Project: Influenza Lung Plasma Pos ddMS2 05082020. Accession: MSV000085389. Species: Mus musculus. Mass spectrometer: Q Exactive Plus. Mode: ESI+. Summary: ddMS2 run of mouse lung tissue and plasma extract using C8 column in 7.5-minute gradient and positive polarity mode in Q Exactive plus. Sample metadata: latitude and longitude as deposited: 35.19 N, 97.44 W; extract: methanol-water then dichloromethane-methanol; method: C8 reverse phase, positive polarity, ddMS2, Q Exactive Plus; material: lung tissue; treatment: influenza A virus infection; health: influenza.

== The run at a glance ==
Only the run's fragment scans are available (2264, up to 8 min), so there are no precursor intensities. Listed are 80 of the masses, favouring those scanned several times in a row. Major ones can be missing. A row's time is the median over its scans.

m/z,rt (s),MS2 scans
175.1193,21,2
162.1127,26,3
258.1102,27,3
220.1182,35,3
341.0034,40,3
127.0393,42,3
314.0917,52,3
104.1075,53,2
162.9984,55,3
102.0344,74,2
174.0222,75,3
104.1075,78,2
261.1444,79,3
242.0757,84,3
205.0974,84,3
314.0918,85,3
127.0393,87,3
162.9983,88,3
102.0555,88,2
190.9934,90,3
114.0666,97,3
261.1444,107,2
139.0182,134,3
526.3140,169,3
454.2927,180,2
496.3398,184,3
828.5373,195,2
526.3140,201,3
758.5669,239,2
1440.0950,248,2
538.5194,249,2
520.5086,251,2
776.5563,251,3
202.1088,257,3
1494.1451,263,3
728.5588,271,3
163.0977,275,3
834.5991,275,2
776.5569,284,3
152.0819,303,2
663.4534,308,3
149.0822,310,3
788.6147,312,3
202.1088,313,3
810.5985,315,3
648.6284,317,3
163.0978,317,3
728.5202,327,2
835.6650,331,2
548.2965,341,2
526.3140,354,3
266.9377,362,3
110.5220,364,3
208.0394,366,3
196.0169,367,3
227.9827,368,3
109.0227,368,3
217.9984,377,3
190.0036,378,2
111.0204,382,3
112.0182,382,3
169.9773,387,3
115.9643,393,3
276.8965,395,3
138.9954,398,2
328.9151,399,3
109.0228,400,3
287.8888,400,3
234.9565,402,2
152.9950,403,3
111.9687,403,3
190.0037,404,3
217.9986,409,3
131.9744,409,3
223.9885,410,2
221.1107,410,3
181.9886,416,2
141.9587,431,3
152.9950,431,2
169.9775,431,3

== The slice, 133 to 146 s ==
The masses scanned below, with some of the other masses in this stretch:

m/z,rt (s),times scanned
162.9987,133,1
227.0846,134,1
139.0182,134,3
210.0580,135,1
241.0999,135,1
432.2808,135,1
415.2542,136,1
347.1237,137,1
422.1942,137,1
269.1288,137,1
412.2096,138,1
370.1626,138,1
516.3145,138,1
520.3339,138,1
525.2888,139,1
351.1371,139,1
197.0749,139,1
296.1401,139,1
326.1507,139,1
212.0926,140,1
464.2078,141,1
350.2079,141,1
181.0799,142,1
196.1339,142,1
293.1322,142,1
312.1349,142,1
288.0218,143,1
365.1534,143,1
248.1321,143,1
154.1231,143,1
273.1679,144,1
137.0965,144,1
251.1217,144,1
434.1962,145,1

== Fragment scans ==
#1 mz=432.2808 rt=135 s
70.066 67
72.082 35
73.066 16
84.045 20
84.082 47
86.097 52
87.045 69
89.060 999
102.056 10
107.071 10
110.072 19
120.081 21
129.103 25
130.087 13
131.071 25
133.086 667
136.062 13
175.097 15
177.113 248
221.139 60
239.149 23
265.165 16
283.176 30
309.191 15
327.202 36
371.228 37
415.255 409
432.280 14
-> Likely Nonaethylene glycol, OCCOCCOCCOCCOCCOCCOCCOCCOCCO (C18H38O10, [M+NH4]+). Class: Organooxygen compounds.
Possible structures for C18H38O10 [M+NH4]+ (probability):
Nonaethylene glycol, OCCOCCOCCOCCOCCOCCOCCOCCOCCO (87%)
none of these (13%)
Annotated peaks:
m/z 87.045 C4H7O2+
m/z 89.060 C4H9O2+ (piece *CCOCCO)
m/z 133.086 C6H13O3+ (piece *CCOCCOCCO)
m/z 177.113 C8H17O4+ (piece *CCOCCOCCOCCO)
m/z 221.139 C10H21O5+ (piece *CCOCCOCCOCCOCCO)
m/z 415.255 C18H39O10+ loss of NH3
m/z 432.280 C18H42NO10+ (precursor)

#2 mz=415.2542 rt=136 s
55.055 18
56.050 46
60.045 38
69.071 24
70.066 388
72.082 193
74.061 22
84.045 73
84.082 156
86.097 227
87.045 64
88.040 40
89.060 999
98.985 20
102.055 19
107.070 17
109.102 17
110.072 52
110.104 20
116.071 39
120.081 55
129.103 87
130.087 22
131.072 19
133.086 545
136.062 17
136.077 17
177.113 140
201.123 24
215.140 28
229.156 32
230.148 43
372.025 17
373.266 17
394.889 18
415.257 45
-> Appears at about the same time as scan 1, and together they fit one molecule, C18H38O10, as [M+NH4]+ there and [M+H]+ here. Going by this scan only: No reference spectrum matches. No confident formula. Low-mass fragments fit 120.081 C8H10N+, 110.072 C5H8N3+, 89.060 C4H9O2+, 87.045 C4H7O2+, 86.097 C5H12N+, 84.082 C5H10N+, 84.045 C4H6NO+, 72.082 C4H10N+, 70.066 C4H8N+. Commonly read as 89.060 (polyethylene glycol unit), 86.097 (leucine or isoleucine immonium), 84.082 (lysine or pipecolate immonium), though other structures fit.

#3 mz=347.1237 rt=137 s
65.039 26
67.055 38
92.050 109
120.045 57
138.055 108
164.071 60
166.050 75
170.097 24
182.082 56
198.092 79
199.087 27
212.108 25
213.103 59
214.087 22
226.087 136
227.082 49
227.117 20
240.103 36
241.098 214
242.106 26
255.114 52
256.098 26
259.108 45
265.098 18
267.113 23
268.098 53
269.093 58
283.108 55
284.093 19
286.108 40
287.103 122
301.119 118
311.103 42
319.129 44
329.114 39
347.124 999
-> C17H19N2O6+; most likely C17H18N2O6 as [M+H]+. No structure assigned.
Annotated peaks:
m/z 65.039 C5H5+
m/z 67.055 C5H7+
m/z 92.050 C6H6N+
m/z 120.045 C7H6NO+
m/z 138.055 C7H8NO2+
m/z 164.071 C9H10NO2+
m/z 166.050 C8H8NO3+
m/z 170.097 C12H12N+
m/z 182.082 C9H12NO3+
m/z 198.092 C13H12NO+
m/z 212.108 C14H14NO+
m/z 213.103 C13H13N2O+
m/z 214.087 C13H12NO2+
m/z 226.087 C14H12NO2+
m/z 240.103 C15H14NO2+
m/z 241.098 C14H13N2O2+
m/z 242.106 C14H14N2O2+•
m/z 255.114 C15H15N2O2+ loss of C2H4O4
m/z 256.098 C15H14NO3+ loss of C2H5NO3
m/z 259.108 C14H15N2O3+ loss of C3H4O3
m/z 265.098 C16H13N2O2+
m/z 267.113 C16H15N2O2+ loss of CH4O4
m/z 268.098 C16H14NO3+ loss of CH5NO3
m/z 269.093 C15H13N2O3+ loss of C2H6O3
m/z 283.108 C16H15N2O3+ loss of CH2O2 + H2O
m/z 284.093 C16H14NO4+ loss of CH5NO2
m/z 286.108 C16H16NO4+ loss of CH3NO2
m/z 287.103 C15H15N2O4+ loss of C2H4O2
m/z 301.119 C16H17N2O4+ loss of CH2O2
m/z 311.103 C17H15N2O4+ loss of 2 H2O
m/z 319.129 C16H19N2O5+ loss of CO
m/z 347.124 C17H19N2O6+ (precursor)

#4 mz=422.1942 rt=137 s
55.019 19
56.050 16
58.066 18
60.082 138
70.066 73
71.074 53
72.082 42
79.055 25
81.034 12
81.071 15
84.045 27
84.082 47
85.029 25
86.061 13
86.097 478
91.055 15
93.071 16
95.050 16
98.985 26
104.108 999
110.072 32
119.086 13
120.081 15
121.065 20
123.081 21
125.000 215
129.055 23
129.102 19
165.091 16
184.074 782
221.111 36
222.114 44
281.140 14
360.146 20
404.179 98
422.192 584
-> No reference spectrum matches. No confident formula. Low-mass fragments fit 104.108 C5H14NO+, 86.097 C5H12N+, 70.066 C4H8N+, 60.082 C3H10N+. Commonly read as 104.108 (choline), though other structures fit.

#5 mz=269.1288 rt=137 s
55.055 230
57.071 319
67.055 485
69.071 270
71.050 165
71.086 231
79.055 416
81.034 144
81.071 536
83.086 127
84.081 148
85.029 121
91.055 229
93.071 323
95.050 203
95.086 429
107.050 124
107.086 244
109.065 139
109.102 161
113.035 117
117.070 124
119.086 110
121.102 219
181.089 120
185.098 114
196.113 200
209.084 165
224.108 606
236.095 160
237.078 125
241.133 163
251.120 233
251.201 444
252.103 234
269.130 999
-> Formula C16H16N2O2 ([M+H]+), rings plus double bonds: 10. No structure assigned.
Annotated peaks:
m/z 55.055 C4H7+
m/z 57.071 C4H9+
m/z 67.055 C5H7+
m/z 69.071 C5H9+
m/z 71.050 C4H7O+
m/z 71.086 C5H11+
m/z 79.055 C6H7+
m/z 81.034 C5H5O+
m/z 81.071 C6H9+
m/z 83.086 C6H11+
m/z 84.081 C5H10N+
m/z 85.029 C4H5O2+
m/z 91.055 C7H7+
m/z 93.071 C7H9+
m/z 95.050 C6H7O+
m/z 95.086 C7H11+
m/z 107.050 C7H7O+
m/z 107.086 C8H11+
m/z 109.065 C7H9O+
m/z 109.102 C8H13+
m/z 113.035 C4H5N2O2+
m/z 117.070 C9H9+
m/z 119.086 C9H11+
m/z 121.102 C9H13+
m/z 196.113 C14H14N+ loss of C2H3NO2
m/z 224.108 C15H14NO+ loss of CH3NO
m/z 236.095 C15H12N2O+•
m/z 251.120 C16H15N2O+ loss of H2O
m/z 252.103 C16H14NO2+ loss of NH3
m/z 269.130 C16H17N2O2+ (precursor)

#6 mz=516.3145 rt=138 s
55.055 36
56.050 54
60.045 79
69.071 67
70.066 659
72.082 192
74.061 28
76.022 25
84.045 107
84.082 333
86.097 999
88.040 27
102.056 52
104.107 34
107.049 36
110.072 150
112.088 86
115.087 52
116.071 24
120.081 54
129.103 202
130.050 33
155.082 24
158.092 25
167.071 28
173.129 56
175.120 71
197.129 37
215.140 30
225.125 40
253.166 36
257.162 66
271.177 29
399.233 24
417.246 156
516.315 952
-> C22H42N7O7+; most likely C22H41N7O7 as [M+H]+. No structure assigned. A better scan would help confirm this.
Annotated peaks:
m/z 56.050 C3H6N+
m/z 60.045 C2H6NO+
m/z 69.071 C5H9+
m/z 70.066 C4H8N+
m/z 72.082 C4H10N+
m/z 84.045 C4H6NO+
m/z 84.082 C5H10N+
m/z 86.097 C5H12N+
m/z 102.056 C4H8NO2+
m/z 110.072 C5H8N3+
m/z 112.088 C5H10N3+
m/z 115.087 C5H11N2O+
m/z 120.081 C8H10N+
m/z 129.103 C6H13N2O+
m/z 173.129 C8H17N2O2+
m/z 175.120 C6H15N4O2+
m/z 257.162 C11H21N4O3+
m/z 516.315 C22H42N7O7+ (precursor)

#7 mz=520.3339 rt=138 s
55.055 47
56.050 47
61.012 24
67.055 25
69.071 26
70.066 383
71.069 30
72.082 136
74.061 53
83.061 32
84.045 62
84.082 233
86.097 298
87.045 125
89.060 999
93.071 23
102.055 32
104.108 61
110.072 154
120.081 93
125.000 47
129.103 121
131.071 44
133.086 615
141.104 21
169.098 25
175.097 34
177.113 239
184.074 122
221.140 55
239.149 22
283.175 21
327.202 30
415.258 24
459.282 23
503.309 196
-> Tentative composition C22H50NO12+. Class: Organooxygen compounds.
Annotated peaks:
m/z 55.055 C4H7+
m/z 87.045 C4H7O2+
m/z 89.060 C4H9O2+
m/z 131.071 C6H11O3+
m/z 133.086 C6H13O3+
m/z 177.113 C8H17O4+
m/z 221.140 C10H21O5+
m/z 503.309 C22H47O12+ loss of NH3

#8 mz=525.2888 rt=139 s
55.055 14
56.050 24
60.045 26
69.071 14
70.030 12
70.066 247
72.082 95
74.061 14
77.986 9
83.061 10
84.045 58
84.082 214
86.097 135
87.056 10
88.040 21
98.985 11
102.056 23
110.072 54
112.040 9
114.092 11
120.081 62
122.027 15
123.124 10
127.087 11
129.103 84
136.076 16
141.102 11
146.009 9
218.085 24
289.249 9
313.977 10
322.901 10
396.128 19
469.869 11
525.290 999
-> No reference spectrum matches. Candidate ion formulas, none certain: C29H41N4O3S+ 0.08. Low-mass fragments fit 136.076 C8H10NO+, 129.103 C6H13N2O+, 120.081 C8H10N+, 110.072 C5H8N3+, 102.056 C4H8NO2+, 88.040 C3H6NO2+, 86.097 C5H12N+, 84.082 C5H10N+, 84.045 C4H6NO+, 74.061 C3H8NO+, 72.082 C4H10N+, 70.066 C4H8N+, 69.071 C5H9+, 60.045 C2H6NO+, 56.050 C3H6N+, 55.055 C4H7+. Commonly read as 120.081 (phenylalanine immonium), 110.072 (histidine immonium), 86.097 (leucine or isoleucine immonium), though other structures fit.

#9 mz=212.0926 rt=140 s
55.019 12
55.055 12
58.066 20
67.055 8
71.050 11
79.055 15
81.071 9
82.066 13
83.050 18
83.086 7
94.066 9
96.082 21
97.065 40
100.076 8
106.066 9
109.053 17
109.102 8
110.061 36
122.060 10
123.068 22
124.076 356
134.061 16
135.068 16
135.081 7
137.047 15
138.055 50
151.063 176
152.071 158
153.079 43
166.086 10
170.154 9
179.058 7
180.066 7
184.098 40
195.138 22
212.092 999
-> C10H14NO4+; most likely C10H13NO4 as [M+H]+. No structure assigned.
Annotated peaks:
m/z 58.066 C3H8N+
m/z 79.055 C6H7+
m/z 83.050 C5H7O+
m/z 96.082 C6H10N+
m/z 97.065 C6H9O+
m/z 110.061 C6H8NO+
m/z 124.076 C7H10NO+ loss of C3H4O3
m/z 134.061 C8H8NO+ loss of C2H6O3
m/z 138.055 C7H8NO2+ loss of C3H6O2
m/z 151.063 C8H9NO2+•
m/z 152.071 C8H10NO2+ loss of C2H4O2
m/z 153.079 C8H11NO2+•
m/z 184.098 C9H14NO3+ loss of CO
m/z 212.092 C10H14NO4+ (precursor)

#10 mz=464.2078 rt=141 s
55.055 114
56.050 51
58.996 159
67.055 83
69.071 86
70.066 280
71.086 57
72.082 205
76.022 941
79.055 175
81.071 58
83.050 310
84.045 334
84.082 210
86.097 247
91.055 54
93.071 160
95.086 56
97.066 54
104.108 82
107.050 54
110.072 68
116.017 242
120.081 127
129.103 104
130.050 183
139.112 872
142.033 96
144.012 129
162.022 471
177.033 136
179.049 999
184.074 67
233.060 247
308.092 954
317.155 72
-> [M+H]+ of C19H33N3O8S. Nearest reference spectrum 4-hydroxynonenal glutathione, O=CCC(SCC(NC(=O)CCC(N)C(=O)O)C(=O)NCC(=O)O)C(O)CCCCC; the fit is partial, so an isomer is as likely. (Organic acids and derivatives / Carboxylic acids and derivatives).
Annotated peaks:
m/z 76.022 C2H6NS+
m/z 83.050 C5H7O+
m/z 84.045 C4H6NO+
m/z 84.082 C5H10N+
m/z 86.097 C5H12N+
m/z 116.017 C4H6NOS+
m/z 130.050 C5H8NO3+
m/z 139.112 C9H15O+
m/z 162.022 C5H8NO3S+
m/z 179.049 C5H11N2O3S+
m/z 308.092 C10H18N3O6S+

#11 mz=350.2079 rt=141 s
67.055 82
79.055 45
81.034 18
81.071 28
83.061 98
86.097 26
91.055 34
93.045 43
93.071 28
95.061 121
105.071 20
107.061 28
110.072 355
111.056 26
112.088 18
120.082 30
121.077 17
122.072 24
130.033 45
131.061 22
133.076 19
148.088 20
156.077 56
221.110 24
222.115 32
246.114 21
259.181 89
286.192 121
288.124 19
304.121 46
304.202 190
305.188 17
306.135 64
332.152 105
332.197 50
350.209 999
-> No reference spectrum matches. No confident formula. Low-mass fragments fit 156.077 C6H10N3O2+, 148.088 C8H10N3+, 133.076 C8H9N2+, 131.061 C8H7N2+, 122.072 C6H8N3+, 120.082 C8H10N+, 111.056 C5H7N2O+, 110.072 C5H8N3+, 107.061 C6H7N2+, 105.071 C8H9+, 95.061 C5H7N2+, 93.071 C7H9+, 93.045 C5H5N2+, 91.055 C7H7+, 86.097 C5H12N+, 83.061 C4H7N2+, 81.071 C6H9+, 81.034 C5H5O+, 79.055 C6H7+, 67.055 C5H7+. Commonly read as 110.072 (histidine immonium), though other structures fit.

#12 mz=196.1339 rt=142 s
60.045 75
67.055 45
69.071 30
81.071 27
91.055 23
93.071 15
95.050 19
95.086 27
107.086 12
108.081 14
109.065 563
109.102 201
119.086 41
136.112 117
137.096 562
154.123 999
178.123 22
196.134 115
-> The ion is C11H18NO2+.
Annotated peaks:
m/z 60.045 C2H6NO+
m/z 67.055 C5H7+
m/z 109.065 C7H9O+ loss of C4H9NO
m/z 109.102 C8H13+ loss of C3H5NO2
m/z 119.086 C9H11+ loss of C2H7NO2
m/z 136.112 C9H14N+ loss of C2H4O2
m/z 137.096 C9H13O+ loss of C2H5NO
m/z 154.123 C9H16NO+ loss of C2H2O
m/z 196.134 C11H18NO2+ (precursor)

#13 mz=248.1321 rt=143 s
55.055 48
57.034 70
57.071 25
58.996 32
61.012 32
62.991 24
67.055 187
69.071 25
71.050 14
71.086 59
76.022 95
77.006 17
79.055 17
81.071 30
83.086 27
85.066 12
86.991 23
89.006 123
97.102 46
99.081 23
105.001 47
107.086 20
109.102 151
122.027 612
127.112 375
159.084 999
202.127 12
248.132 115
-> C11H22NO3S+; most likely C11H21NO3S as [M+H]+. No structure assigned. Class: Carboxylic acids and derivatives.
Possible structures for C11H21NO3S [M+H]+ (probability):
CCCCCC(=O)CCSCC(N)C(=O)O (in silico) (16%)
none of these (84%)
Annotated peaks:
m/z 55.055 C4H7+
m/z 57.034 C3H5O+
m/z 67.055 C5H7+
m/z 71.086 C5H11+
m/z 76.022 C2H6NS+
m/z 89.006 C3H5OS+
m/z 97.102 C7H13+
m/z 105.001 C3H5O2S+
m/z 109.102 C8H13+
m/z 122.027 C3H8NO2S+
m/z 127.112 C8H15O+
m/z 159.084 C8H15OS+ loss of C3H7NO2
m/z 248.132 C11H22NO3S+ (precursor)

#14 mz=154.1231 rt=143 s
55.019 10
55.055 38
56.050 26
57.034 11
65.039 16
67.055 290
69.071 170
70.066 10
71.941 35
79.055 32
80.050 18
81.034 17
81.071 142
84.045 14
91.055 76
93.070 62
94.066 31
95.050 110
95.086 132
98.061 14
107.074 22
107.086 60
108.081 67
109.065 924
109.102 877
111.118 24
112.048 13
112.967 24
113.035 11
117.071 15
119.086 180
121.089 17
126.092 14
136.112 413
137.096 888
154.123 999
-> The ion is C9H16NO+.
Annotated peaks:
m/z 55.055 C4H7+ loss of C5H9NO
m/z 67.055 C5H7+ loss of C4H9NO
m/z 69.071 C5H9+ loss of C4H7NO
m/z 81.071 C6H9+ loss of C3H7NO
m/z 91.055 C7H7+
m/z 93.070 C7H9+ loss of C2H7NO
m/z 95.050 C6H7O+ loss of C3H9N
m/z 95.086 C7H11+ loss of C2H5NO
m/z 107.086 C8H11+ loss of CH5NO
m/z 108.081 C7H10N+ loss of C2H6O
m/z 109.065 C7H9O+ loss of C2H7N
m/z 109.102 C8H13+ loss of CH3NO
m/z 119.086 C9H11+ loss of H2O + NH3
m/z 136.112 C9H14N+ loss of H2O
m/z 137.096 C9H13O+ loss of NH3
m/z 154.123 C9H16NO+ (precursor)

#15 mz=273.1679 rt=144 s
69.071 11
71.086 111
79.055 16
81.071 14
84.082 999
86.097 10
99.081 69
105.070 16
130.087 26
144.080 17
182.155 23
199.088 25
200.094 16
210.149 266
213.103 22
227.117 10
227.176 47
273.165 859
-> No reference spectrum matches. No confident formula. Low-mass fragments fit 84.082 C5H10N+, 71.086 C5H11+. Commonly read as 84.082 (lysine or pipecolate immonium), though other structures fit.

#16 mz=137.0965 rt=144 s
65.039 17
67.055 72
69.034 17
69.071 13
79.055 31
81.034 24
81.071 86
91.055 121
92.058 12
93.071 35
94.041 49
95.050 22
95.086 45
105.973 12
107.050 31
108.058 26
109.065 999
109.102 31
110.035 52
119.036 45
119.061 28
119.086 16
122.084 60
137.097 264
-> The ion is C9H13O+.
Annotated peaks:
m/z 67.055 C5H7+ loss of C4H6O
m/z 81.071 C6H9+ loss of C3H4O
m/z 91.055 C7H7+ loss of C2H6O
m/z 95.086 C7H11+ loss of C2H2O
m/z 109.065 C7H9O+ loss of C2H4
m/z 137.097 C9H13O+ (precursor)

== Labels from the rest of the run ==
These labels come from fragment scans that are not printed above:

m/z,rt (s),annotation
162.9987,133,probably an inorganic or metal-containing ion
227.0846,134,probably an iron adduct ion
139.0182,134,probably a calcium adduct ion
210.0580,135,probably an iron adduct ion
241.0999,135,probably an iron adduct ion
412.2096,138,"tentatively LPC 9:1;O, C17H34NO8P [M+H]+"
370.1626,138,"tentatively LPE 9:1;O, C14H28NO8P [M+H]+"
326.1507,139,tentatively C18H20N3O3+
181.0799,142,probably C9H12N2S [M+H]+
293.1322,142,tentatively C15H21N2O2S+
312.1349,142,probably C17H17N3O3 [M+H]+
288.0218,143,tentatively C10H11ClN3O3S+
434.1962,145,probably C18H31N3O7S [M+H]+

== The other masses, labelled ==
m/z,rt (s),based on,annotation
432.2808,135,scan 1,"likely Nonaethylene glycol, C18H38O10 [M+NH4]+, usually a lab contaminant"
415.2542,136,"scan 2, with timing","probably [M+H]+ of the molecule that gives 432.2808 (likely Nonaethylene glycol), usually a lab contaminant"
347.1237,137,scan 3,probably C17H18N2O6 [M+H]+
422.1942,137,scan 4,unassigned
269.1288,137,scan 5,probably C16H16N2O2 [M+H]+
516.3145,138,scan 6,probably C22H41N7O7 [M+H]+
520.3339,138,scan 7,tentatively C22H50NO12+
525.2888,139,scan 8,unassigned
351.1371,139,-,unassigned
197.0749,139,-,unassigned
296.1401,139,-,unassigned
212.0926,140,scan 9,probably C10H13NO4 [M+H]+
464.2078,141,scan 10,"tentatively 4-hydroxynonenal glutathione or an isomer, C19H33N3O8S [M+H]+"
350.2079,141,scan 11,unassigned
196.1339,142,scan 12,C11H18NO2+
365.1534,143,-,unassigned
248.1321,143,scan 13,probably C11H21NO3S [M+H]+
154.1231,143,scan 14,C9H16NO+
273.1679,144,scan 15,unassigned
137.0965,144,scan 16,C9H13O+
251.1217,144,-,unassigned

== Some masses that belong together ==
- At 135 s, 2 masses probably come from one molecule, likely Nonaethylene glycol (C18H38O10), usually a lab contaminant: 432.2808 [M+NH4]+ and 415.2542 [M+H]+.